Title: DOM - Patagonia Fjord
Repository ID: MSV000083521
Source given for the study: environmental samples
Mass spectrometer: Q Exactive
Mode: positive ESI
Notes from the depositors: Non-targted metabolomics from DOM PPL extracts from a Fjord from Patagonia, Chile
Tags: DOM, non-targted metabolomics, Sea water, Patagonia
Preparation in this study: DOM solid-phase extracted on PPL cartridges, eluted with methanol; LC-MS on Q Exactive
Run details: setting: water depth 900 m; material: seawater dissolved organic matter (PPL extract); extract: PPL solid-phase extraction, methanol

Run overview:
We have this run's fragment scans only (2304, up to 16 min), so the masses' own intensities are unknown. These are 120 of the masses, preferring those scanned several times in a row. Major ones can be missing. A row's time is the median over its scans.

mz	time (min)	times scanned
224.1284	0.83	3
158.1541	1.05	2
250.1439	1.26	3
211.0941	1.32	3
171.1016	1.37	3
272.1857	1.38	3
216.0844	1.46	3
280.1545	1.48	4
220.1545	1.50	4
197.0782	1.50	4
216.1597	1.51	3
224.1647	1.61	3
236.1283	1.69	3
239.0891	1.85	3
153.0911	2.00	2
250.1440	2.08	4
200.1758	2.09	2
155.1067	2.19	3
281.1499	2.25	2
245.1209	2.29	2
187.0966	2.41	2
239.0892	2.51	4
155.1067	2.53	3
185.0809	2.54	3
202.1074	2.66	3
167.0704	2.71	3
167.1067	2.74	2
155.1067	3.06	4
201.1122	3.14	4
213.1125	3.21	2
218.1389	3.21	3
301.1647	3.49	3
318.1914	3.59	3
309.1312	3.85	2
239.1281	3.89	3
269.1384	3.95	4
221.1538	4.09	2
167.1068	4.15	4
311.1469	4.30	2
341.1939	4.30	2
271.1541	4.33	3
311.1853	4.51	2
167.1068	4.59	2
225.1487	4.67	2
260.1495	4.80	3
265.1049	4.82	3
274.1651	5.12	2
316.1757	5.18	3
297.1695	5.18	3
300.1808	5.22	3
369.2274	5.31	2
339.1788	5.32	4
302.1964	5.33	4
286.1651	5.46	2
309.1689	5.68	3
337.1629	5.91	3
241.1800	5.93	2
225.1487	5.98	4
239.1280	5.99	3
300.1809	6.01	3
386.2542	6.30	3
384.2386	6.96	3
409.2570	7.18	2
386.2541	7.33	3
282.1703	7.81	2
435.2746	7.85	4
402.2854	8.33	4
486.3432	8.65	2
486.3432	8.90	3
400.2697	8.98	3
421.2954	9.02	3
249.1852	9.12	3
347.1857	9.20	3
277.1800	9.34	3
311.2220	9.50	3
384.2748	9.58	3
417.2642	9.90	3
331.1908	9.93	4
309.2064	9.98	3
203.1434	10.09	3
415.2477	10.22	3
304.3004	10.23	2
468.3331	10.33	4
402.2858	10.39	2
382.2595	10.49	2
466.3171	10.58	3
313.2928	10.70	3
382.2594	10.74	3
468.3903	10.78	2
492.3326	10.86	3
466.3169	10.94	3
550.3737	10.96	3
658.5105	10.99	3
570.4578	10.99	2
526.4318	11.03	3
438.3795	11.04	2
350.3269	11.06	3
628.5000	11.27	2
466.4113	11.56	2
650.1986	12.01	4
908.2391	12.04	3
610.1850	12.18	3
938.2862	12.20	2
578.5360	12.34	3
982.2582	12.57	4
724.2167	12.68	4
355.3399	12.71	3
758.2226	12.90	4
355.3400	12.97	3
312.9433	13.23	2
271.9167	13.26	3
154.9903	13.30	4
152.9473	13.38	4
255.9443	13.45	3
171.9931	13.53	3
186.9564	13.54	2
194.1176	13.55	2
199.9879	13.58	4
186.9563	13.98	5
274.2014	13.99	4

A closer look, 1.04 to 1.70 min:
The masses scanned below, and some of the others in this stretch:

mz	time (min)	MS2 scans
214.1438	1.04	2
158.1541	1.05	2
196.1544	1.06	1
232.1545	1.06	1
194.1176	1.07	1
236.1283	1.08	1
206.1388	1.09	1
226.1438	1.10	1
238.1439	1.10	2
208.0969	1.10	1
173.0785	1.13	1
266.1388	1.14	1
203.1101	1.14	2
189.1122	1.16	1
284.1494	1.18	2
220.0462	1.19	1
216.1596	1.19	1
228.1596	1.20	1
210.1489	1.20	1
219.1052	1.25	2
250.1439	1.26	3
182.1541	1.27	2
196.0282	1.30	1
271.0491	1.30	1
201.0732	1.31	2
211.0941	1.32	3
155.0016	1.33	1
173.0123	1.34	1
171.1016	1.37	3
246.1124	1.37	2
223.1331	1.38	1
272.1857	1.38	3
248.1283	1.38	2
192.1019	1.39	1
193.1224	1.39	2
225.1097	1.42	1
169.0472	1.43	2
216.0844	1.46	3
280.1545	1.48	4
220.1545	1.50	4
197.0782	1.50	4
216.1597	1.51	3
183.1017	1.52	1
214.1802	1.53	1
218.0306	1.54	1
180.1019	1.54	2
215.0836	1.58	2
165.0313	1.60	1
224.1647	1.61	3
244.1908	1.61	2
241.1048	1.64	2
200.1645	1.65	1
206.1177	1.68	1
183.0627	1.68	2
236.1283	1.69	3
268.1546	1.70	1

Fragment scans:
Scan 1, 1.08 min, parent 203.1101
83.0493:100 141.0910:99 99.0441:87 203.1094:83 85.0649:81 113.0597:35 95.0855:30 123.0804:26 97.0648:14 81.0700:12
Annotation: Ion formula C10H19O2S+; adduct and structure open.
Annotated peaks:
81.0700 = C6H9+
83.0493 = C5H7O+
85.0649 = C5H9O+
95.0855 = C7H11+
97.0648 = C6H9O+
99.0441 = C5H7O2+
113.0597 = C6H9O2+
141.0910 = C8H13O2+
203.1094 = precursor

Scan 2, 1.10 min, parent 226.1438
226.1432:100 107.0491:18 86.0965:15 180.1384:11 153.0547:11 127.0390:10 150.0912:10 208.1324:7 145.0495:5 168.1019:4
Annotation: C12H20NO3+ fits the precursor's mass; [M+H]+ of C12H19NO3. Structure not assigned.
Annotated peaks:
86.0965 = C5H12N+
107.0491 = C7H7O+
127.0390 = C6H7O3+
150.0912 = C9H12NO+
153.0547 = C8H9O3+
168.1019 = C9H14NO2+
180.1384 = C11H18NO+
208.1324 = C12H18NO2+
226.1432 = precursor

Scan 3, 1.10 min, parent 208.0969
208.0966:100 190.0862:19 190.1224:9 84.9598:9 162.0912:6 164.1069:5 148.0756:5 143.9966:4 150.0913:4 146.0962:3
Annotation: Ion formula C11H14NO3+; adduct and structure open.
Annotated peaks:
146.0962 = C10H12N+
148.0756 = C9H10NO+
150.0913 = C9H12NO+
162.0912 = C10H12NO+
164.1069 = C10H14NO+
190.0862 = C11H12NO2+
208.0966 = precursor

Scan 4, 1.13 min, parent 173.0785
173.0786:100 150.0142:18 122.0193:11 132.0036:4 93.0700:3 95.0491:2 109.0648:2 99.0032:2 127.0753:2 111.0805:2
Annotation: Best ion formula, uncertain: C6H14NaO4+.

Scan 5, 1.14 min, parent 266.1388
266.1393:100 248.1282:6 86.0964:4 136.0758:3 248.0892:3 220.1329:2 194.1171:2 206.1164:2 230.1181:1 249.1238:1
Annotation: Ion formula C14H20NO4+; adduct and structure open.
Annotated peaks:
86.0964 = C5H12N+
136.0758 = C8H10NO+
194.1171 = C11H16NO2+
220.1329 = C13H18NO2+
230.1181 = C14H16NO2+
248.1282 = C14H18NO3+
266.1393 = precursor

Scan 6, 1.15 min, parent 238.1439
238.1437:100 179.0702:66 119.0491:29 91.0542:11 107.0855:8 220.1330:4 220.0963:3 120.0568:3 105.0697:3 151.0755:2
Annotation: Ion formula C13H20NO3+; adduct and structure open.
Annotated peaks:
91.0542 = C7H7+
107.0855 = C8H11+
119.0491 = C8H7O+
179.0702 = C10H11O3+
220.1330 = C13H18NO2+
238.1437 = precursor

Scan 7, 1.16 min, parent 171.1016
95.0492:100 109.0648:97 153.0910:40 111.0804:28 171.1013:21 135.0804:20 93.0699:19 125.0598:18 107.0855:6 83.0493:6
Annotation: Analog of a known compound (CC=CC(CC(=O)O)CC(=O)O); mass difference -1.9793, +CH2 -O. (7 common, 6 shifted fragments) Likely C9H14O3, observed as [M+H]+. Treat the relationship as a lead only.
Annotated peaks:
83.0493 = C5H7O+
93.0699 = C7H9+
95.0492 = C6H7O+
107.0855 = C8H11+
109.0648 = C7H9O+
111.0804 = C7H11O+
153.0910 = C9H13O2+
171.1013 = precursor

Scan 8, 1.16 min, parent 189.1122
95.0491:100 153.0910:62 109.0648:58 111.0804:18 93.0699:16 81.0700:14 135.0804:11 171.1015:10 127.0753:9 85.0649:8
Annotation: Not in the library, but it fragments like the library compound (CC=CC(CC(=O)O)CC(=O)O) offset by +16.0313 = +CH4. 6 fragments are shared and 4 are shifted. Ion C9H17O4+, neutral C9H16O4. The link is tentative.
Annotated peaks:
81.0700 = C6H9+
85.0649 = C5H9O+
93.0699 = C7H9+
95.0491 = C6H7O+
109.0648 = C7H9O+
111.0804 = C7H11O+
127.0753 = C7H11O2+
153.0910 = C9H13O2+
171.1015 = C9H15O3+

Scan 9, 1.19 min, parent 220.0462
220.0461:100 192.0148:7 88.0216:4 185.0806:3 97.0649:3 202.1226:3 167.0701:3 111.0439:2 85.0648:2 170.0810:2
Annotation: Neutral losses: C2H4 to 192.0148. Small ions: 111.0439 C6H7O2+, 85.0648 C5H9O+.

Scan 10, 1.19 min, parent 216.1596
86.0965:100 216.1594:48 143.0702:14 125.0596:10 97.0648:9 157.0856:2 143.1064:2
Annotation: Ion C11H22NO3+, likely [M+H]+ of C11H21NO3; structure open.
Ranked candidates for C11H21NO3 [M+H]+:
CC(=O)CC(C)NC(CC(C)C)C(=O)O (8%)
Ethyl 3-(N-butylacetamido)propionate, CCCCN(CCC(=O)OCC)C(C)=O (5%)
4-methyl-2-(pentanoylamino)pentanoic acid, CCCCC(=O)NC(CC(C)C)C(=O)O (in silico) (3%)
none of these (84%)
Annotated peaks:
86.0965 = C5H12N+
97.0648 = C6H9O+
143.0702 = C7H11O3+
216.1594 = precursor

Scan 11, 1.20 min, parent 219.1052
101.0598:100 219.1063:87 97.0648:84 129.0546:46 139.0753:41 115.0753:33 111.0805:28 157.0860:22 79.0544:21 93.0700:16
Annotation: Best ion formula, uncertain: C10H19O3S+. This spectrum alone may not be enough to confirm it.
Annotated peaks:
79.0544 = C6H7+
93.0700 = C7H9+
97.0648 = C6H9O+
101.0598 = C5H9O2+
111.0805 = C7H11O+
115.0753 = C6H11O2+
129.0546 = C6H9O3+
139.0753 = C8H11O2+
157.0860 = C8H13O3+
219.1063 = precursor

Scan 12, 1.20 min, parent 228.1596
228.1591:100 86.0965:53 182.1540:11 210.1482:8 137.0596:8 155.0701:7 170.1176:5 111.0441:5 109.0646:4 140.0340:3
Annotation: Ion C12H22NO3+, likely [M+H]+ of C12H21NO3; structure open.
Annotated peaks:
86.0965 = C5H12N+
109.0646 = C7H9O+
111.0441 = C6H7O2+
155.0701 = C8H11O3+
170.1176 = C9H16NO2+
182.1540 = C11H20NO+
210.1482 = C12H20NO2+
228.1591 = precursor

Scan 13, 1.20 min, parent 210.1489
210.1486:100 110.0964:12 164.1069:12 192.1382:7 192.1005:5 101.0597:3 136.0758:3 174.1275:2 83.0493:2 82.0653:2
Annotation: Ion formula C12H20NO2+; adduct and structure open.
Annotated peaks:
82.0653 = C5H8N+
83.0493 = C5H7O+
101.0597 = C5H9O2+
110.0964 = C7H12N+
136.0758 = C8H10NO+
164.1069 = C10H14NO+
174.1275 = C12H16N+
192.1382 = C12H18NO+
210.1486 = precursor

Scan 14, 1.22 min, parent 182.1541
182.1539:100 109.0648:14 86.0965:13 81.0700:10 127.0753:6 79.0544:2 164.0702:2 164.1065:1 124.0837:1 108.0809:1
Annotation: Ion formula C11H20NO+; adduct and structure open.
Annotated peaks:
79.0544 = C6H7+
81.0700 = C6H9+
86.0965 = C5H12N+
108.0809 = C7H10N+
109.0648 = C7H9O+
182.1539 = precursor

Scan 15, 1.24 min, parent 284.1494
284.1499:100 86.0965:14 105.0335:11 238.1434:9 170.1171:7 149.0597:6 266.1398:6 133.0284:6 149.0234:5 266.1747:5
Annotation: Ion formula C14H22NO5+; adduct and structure open.
Annotated peaks:
86.0965 = C5H12N+
105.0335 = C7H5O+
133.0284 = C8H5O2+
149.0234 = C8H5O3+
149.0597 = C9H9O2+
170.1171 = C9H16NO2+
238.1434 = C13H20NO3+
284.1499 = precursor

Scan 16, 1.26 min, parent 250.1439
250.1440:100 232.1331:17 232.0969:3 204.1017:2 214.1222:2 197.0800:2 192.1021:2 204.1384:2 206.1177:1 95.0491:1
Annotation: Ion formula C14H20NO3+; adduct and structure open.
Annotated peaks:
95.0491 = C6H7O+
192.1021 = C11H14NO2+
204.1017 = C12H14NO2+
204.1384 = C13H18NO+
206.1177 = C12H16NO2+
214.1222 = C14H16NO+
232.1331 = C14H18NO2+
250.1440 = precursor

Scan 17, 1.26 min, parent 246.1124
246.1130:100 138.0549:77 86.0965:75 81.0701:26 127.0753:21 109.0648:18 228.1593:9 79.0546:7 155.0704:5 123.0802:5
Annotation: Best ion formula, uncertain: C14H16NO3+.
Annotated peaks:
79.0546 = C6H7+
81.0701 = C6H9+
109.0648 = C7H9O+
127.0753 = C7H11O2+
138.0549 = C7H8NO2+
155.0704 = C8H11O3+
246.1130 = precursor

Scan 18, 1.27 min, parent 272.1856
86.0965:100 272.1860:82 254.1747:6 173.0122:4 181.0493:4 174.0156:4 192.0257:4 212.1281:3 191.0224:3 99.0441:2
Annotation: Ion formula C14H26NO4+; adduct and structure open.
Annotated peaks:
86.0965 = C5H12N+
254.1747 = C14H24NO3+
272.1860 = precursor

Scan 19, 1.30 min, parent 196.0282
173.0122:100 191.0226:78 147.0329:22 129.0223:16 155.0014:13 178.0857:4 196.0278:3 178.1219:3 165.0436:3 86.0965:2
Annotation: Likely calcium adduct ion: CaC7H10NO3+.

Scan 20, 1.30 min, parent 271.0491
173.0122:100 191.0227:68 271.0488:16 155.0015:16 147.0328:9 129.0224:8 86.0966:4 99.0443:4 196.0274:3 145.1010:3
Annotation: Reads as metal adduct ion.

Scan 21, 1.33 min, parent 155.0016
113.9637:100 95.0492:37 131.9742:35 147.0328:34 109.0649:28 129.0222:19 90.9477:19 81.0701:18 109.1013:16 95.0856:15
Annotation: Not annotated.

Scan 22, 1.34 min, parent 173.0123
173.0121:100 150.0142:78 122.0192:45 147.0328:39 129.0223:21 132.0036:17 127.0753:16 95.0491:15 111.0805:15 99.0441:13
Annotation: Neutral losses: CO2 to 129.0223. Small ions: 99.0441 C5H7O2+, 95.0491 C6H7O+.

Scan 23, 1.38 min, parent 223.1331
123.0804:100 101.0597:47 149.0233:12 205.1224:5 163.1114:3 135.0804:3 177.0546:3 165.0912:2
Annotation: Ion C13H19O3+, likely [M+H]+ of C13H18O3; structure open.
Annotated peaks:
101.0597 = C5H9O2+
205.1224 = C13H17O2+

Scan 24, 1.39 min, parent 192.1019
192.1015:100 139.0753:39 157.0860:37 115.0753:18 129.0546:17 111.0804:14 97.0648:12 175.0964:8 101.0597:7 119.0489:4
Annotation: Best ion formula, uncertain: C11H14NO2+.
Annotated peaks:
97.0648 = C6H9O+
101.0597 = C5H9O2+
111.0804 = C7H11O+
115.0753 = C6H11O2+
119.0489 = C8H7O+
139.0753 = C8H11O2+
192.1015 = precursor

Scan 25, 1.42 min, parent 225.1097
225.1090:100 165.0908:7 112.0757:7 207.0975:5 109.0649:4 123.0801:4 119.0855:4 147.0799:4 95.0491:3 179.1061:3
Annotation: Not annotated.

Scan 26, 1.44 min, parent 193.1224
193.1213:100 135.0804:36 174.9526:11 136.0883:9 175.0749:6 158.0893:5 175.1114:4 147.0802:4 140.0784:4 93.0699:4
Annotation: Ion formula C12H17O2+; adduct and structure open.
Annotated peaks:
93.0699 = C7H9+
136.0883 = C9H12O+•
147.0802 = C10H11O+
175.1114 = C12H15O+
193.1213 = precursor

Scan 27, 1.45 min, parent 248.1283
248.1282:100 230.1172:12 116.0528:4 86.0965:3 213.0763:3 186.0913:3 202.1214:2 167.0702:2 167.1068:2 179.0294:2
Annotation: Ion formula C14H18NO3+; adduct and structure open.
Annotated peaks:
86.0965 = C5H12N+
167.0702 = C9H11O3+
167.1068 = C10H15O2+
186.0913 = C12H12NO+
230.1172 = C14H16NO2+
248.1282 = precursor

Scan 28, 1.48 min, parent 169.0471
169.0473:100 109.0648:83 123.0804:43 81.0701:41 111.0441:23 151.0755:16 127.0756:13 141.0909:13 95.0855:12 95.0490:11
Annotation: Best ion formula, uncertain: C6H10NaO4+.

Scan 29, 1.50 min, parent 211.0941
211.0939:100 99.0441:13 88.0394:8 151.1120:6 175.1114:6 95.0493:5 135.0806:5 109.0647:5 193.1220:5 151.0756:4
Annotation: Ion C9H16NaO4+, likely [M+Na]+ of C9H16O4; structure open.
Annotated peaks:
95.0493 = C6H7O+
99.0441 = C5H7O2+
109.0647 = C7H9O+
151.0756 = C9H11O2+
211.0939 = precursor

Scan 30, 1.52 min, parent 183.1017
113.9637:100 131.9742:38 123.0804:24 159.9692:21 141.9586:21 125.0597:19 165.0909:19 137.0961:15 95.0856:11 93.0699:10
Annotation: Best ion formula, uncertain: C10H15O3+. Some main peaks are unassigned, so the spectrum may be mixed.

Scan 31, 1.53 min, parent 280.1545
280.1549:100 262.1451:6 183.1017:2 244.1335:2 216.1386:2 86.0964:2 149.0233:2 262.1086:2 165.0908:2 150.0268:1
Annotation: Ion formula C15H22NO4+; adduct and structure open.
Annotated peaks:
86.0964 = C5H12N+
149.0233 = C8H5O3+
165.0908 = C10H13O2+
183.1017 = C10H15O3+
216.1386 = C14H18NO+
244.1335 = C15H18NO2+
280.1549 = precursor

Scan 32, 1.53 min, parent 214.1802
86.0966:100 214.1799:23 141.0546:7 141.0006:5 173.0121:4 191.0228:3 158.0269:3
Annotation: Ion C12H24NO2+, likely [M+H]+ of C12H23NO2; structure open.
Annotated peaks:
86.0966 = C5H12N+
214.1799 = precursor

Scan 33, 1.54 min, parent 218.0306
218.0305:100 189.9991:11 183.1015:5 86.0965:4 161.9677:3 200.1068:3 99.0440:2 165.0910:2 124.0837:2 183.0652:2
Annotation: Best ion formula, uncertain: C8H12NO2S2+.
Annotated peaks:
86.0965 = C5H12N+
99.0440 = C5H7O2+
161.9677 = C4H4NO2S2+
189.9991 = C6H8NO2S2+
218.0305 = precursor

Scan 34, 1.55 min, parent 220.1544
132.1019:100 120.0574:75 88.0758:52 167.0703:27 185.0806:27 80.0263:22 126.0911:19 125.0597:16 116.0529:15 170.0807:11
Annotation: Best ion formula, uncertain: C10H22NO4+.
Annotated peaks:
80.0263 = C5H4O+•
88.0758 = C4H10NO+
120.0574 = C8H8O+•
125.0597 = C7H9O2+
126.0911 = C7H12NO+
132.1019 = C6H14NO2+

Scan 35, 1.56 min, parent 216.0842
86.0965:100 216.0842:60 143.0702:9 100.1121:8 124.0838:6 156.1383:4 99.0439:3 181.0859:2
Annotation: Small ions: 86.0965 C5H12N+. Commonly read as 86.0965 (leucine or isoleucine immonium), though other structures fit. Candidate ion formulas, none certain: C13H14NS+, score 0.44; C7H15NNaO5+, score 0.08.

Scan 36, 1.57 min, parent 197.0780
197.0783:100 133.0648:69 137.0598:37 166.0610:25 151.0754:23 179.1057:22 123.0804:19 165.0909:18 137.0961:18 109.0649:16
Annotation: Best ion formula, uncertain: C8H14NaO4+. Another ion of the same compound would help confirm this.

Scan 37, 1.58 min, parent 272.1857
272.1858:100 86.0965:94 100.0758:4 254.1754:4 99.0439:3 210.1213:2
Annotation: Ion formula C14H26NO4+; adduct and structure open.
Annotated peaks:
86.0965 = C5H12N+
100.0758 = C5H10NO+
272.1858 = precursor

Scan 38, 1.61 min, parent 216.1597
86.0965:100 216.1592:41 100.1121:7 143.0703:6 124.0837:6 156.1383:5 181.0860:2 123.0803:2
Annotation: Ion C11H22NO3+, likely [M+H]+ of C11H21NO3; structure open.
Annotated peaks:
86.0965 = C5H12N+
100.1121 = C6H14N+
143.0703 = C7H11O3+
156.1383 = C9H18NO+
216.1592 = precursor

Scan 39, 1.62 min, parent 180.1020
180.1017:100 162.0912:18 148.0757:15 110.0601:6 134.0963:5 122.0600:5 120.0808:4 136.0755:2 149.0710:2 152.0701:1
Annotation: Ion C10H14NO2+, likely [M+H]+ of C10H13NO2; structure open.
Annotated peaks:
110.0601 = C6H8NO+
120.0808 = C8H10N+
122.0600 = C7H8NO+
134.0963 = C9H12N+
136.0755 = C8H10NO+
148.0757 = C9H10NO+
152.0701 = C8H10NO2+
162.0912 = C10H12NO+
180.1017 = precursor

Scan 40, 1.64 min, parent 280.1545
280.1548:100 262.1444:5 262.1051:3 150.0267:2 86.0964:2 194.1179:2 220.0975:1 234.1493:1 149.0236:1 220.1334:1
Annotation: Ion formula C15H22NO4+; adduct and structure open.
Annotated peaks:
86.0964 = C5H12N+
149.0236 = C8H5O3+
194.1179 = C11H16NO2+
220.0975 = C12H14NO3+
220.1334 = C13H18NO2+
234.1493 = C14H20NO2+
262.1444 = C15H20NO3+
280.1548 = precursor

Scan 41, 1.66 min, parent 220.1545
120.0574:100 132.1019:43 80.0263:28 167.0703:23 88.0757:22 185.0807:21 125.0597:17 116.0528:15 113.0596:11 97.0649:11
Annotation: Best ion formula, uncertain: C10H22NO4+.
Annotated peaks:
80.0263 = C5H4O+•
88.0757 = C4H10NO+
97.0649 = C6H9O+
113.0596 = C6H9O2+
120.0574 = C8H8O+•
125.0597 = C7H9O2+
132.1019 = C6H14NO2+

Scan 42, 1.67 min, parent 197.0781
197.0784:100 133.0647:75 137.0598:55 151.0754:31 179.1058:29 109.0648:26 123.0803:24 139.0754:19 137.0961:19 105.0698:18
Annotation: Ion formula C8H14NaO4+; adduct and structure open. Another ion of the same compound would help confirm this.

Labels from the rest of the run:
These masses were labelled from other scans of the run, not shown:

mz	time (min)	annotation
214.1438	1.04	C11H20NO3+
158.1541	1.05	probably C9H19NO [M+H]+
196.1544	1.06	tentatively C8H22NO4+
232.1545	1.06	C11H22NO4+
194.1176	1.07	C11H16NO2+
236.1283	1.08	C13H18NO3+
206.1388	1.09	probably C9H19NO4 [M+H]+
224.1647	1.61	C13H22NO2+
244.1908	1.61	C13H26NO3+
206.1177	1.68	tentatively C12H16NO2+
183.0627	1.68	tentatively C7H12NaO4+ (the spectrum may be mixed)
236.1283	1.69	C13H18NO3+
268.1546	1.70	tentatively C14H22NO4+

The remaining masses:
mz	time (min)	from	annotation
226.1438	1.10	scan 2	probably C12H19NO3 [M+H]+
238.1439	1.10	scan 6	C13H20NO3+
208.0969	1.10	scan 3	C11H14NO3+
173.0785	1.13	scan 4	tentatively C6H14NaO4+
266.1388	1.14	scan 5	C14H20NO4+
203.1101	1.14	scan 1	C10H19O2S+
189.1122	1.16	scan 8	C9H17O4+
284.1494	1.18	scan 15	C14H22NO5+
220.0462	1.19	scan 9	unlabelled
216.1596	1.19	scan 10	probably C11H21NO3 [M+H]+
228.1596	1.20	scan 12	probably C12H21NO3 [M+H]+
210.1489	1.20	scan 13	C12H20NO2+
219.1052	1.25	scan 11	tentatively C10H19O3S+
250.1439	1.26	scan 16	C14H20NO3+
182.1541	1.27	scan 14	C11H20NO+
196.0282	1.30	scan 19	probably a calcium adduct ion
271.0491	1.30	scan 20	probably a metal adduct ion
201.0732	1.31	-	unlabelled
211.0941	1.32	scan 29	probably C9H16O4 [M+Na]+
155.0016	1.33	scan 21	unlabelled
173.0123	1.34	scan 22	unlabelled
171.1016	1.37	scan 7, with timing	probably [M+H-H2O]+ of the molecule that gives 211.0941 (C9H16O4)
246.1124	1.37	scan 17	tentatively C14H16NO3+
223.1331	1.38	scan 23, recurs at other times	probably C13H18O3 [M+H]+ (perhaps background, or a peak's tail)
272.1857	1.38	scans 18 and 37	C14H26NO4+
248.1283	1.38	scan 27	C14H18NO3+
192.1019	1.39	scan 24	tentatively C11H14NO2+
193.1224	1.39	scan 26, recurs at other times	C12H17O2+ (perhaps background, or a peak's tail)
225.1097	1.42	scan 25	unlabelled
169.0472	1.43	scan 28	tentatively C6H10NaO4+
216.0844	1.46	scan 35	unlabelled
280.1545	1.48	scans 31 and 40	C15H22NO4+
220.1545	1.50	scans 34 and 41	tentatively C10H22NO4+
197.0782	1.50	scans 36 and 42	tentatively C8H14NaO4+
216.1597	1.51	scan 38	probably C11H21NO3 [M+H]+
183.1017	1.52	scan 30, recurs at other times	tentatively C10H15O3+ (the spectrum may be mixed) (perhaps background, or a peak's tail)
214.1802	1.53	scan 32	probably C12H23NO2 [M+H]+
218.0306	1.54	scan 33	tentatively C8H12NO2S2+
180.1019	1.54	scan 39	probably C10H13NO2 [M+H]+
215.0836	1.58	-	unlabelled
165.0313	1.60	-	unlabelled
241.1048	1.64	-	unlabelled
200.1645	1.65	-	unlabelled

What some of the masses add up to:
- At 1.32 min, 2 masses probably come from one molecule, C9H16O4: 211.0941 [M+Na]+ and 171.1016 [M+H-H2O]+.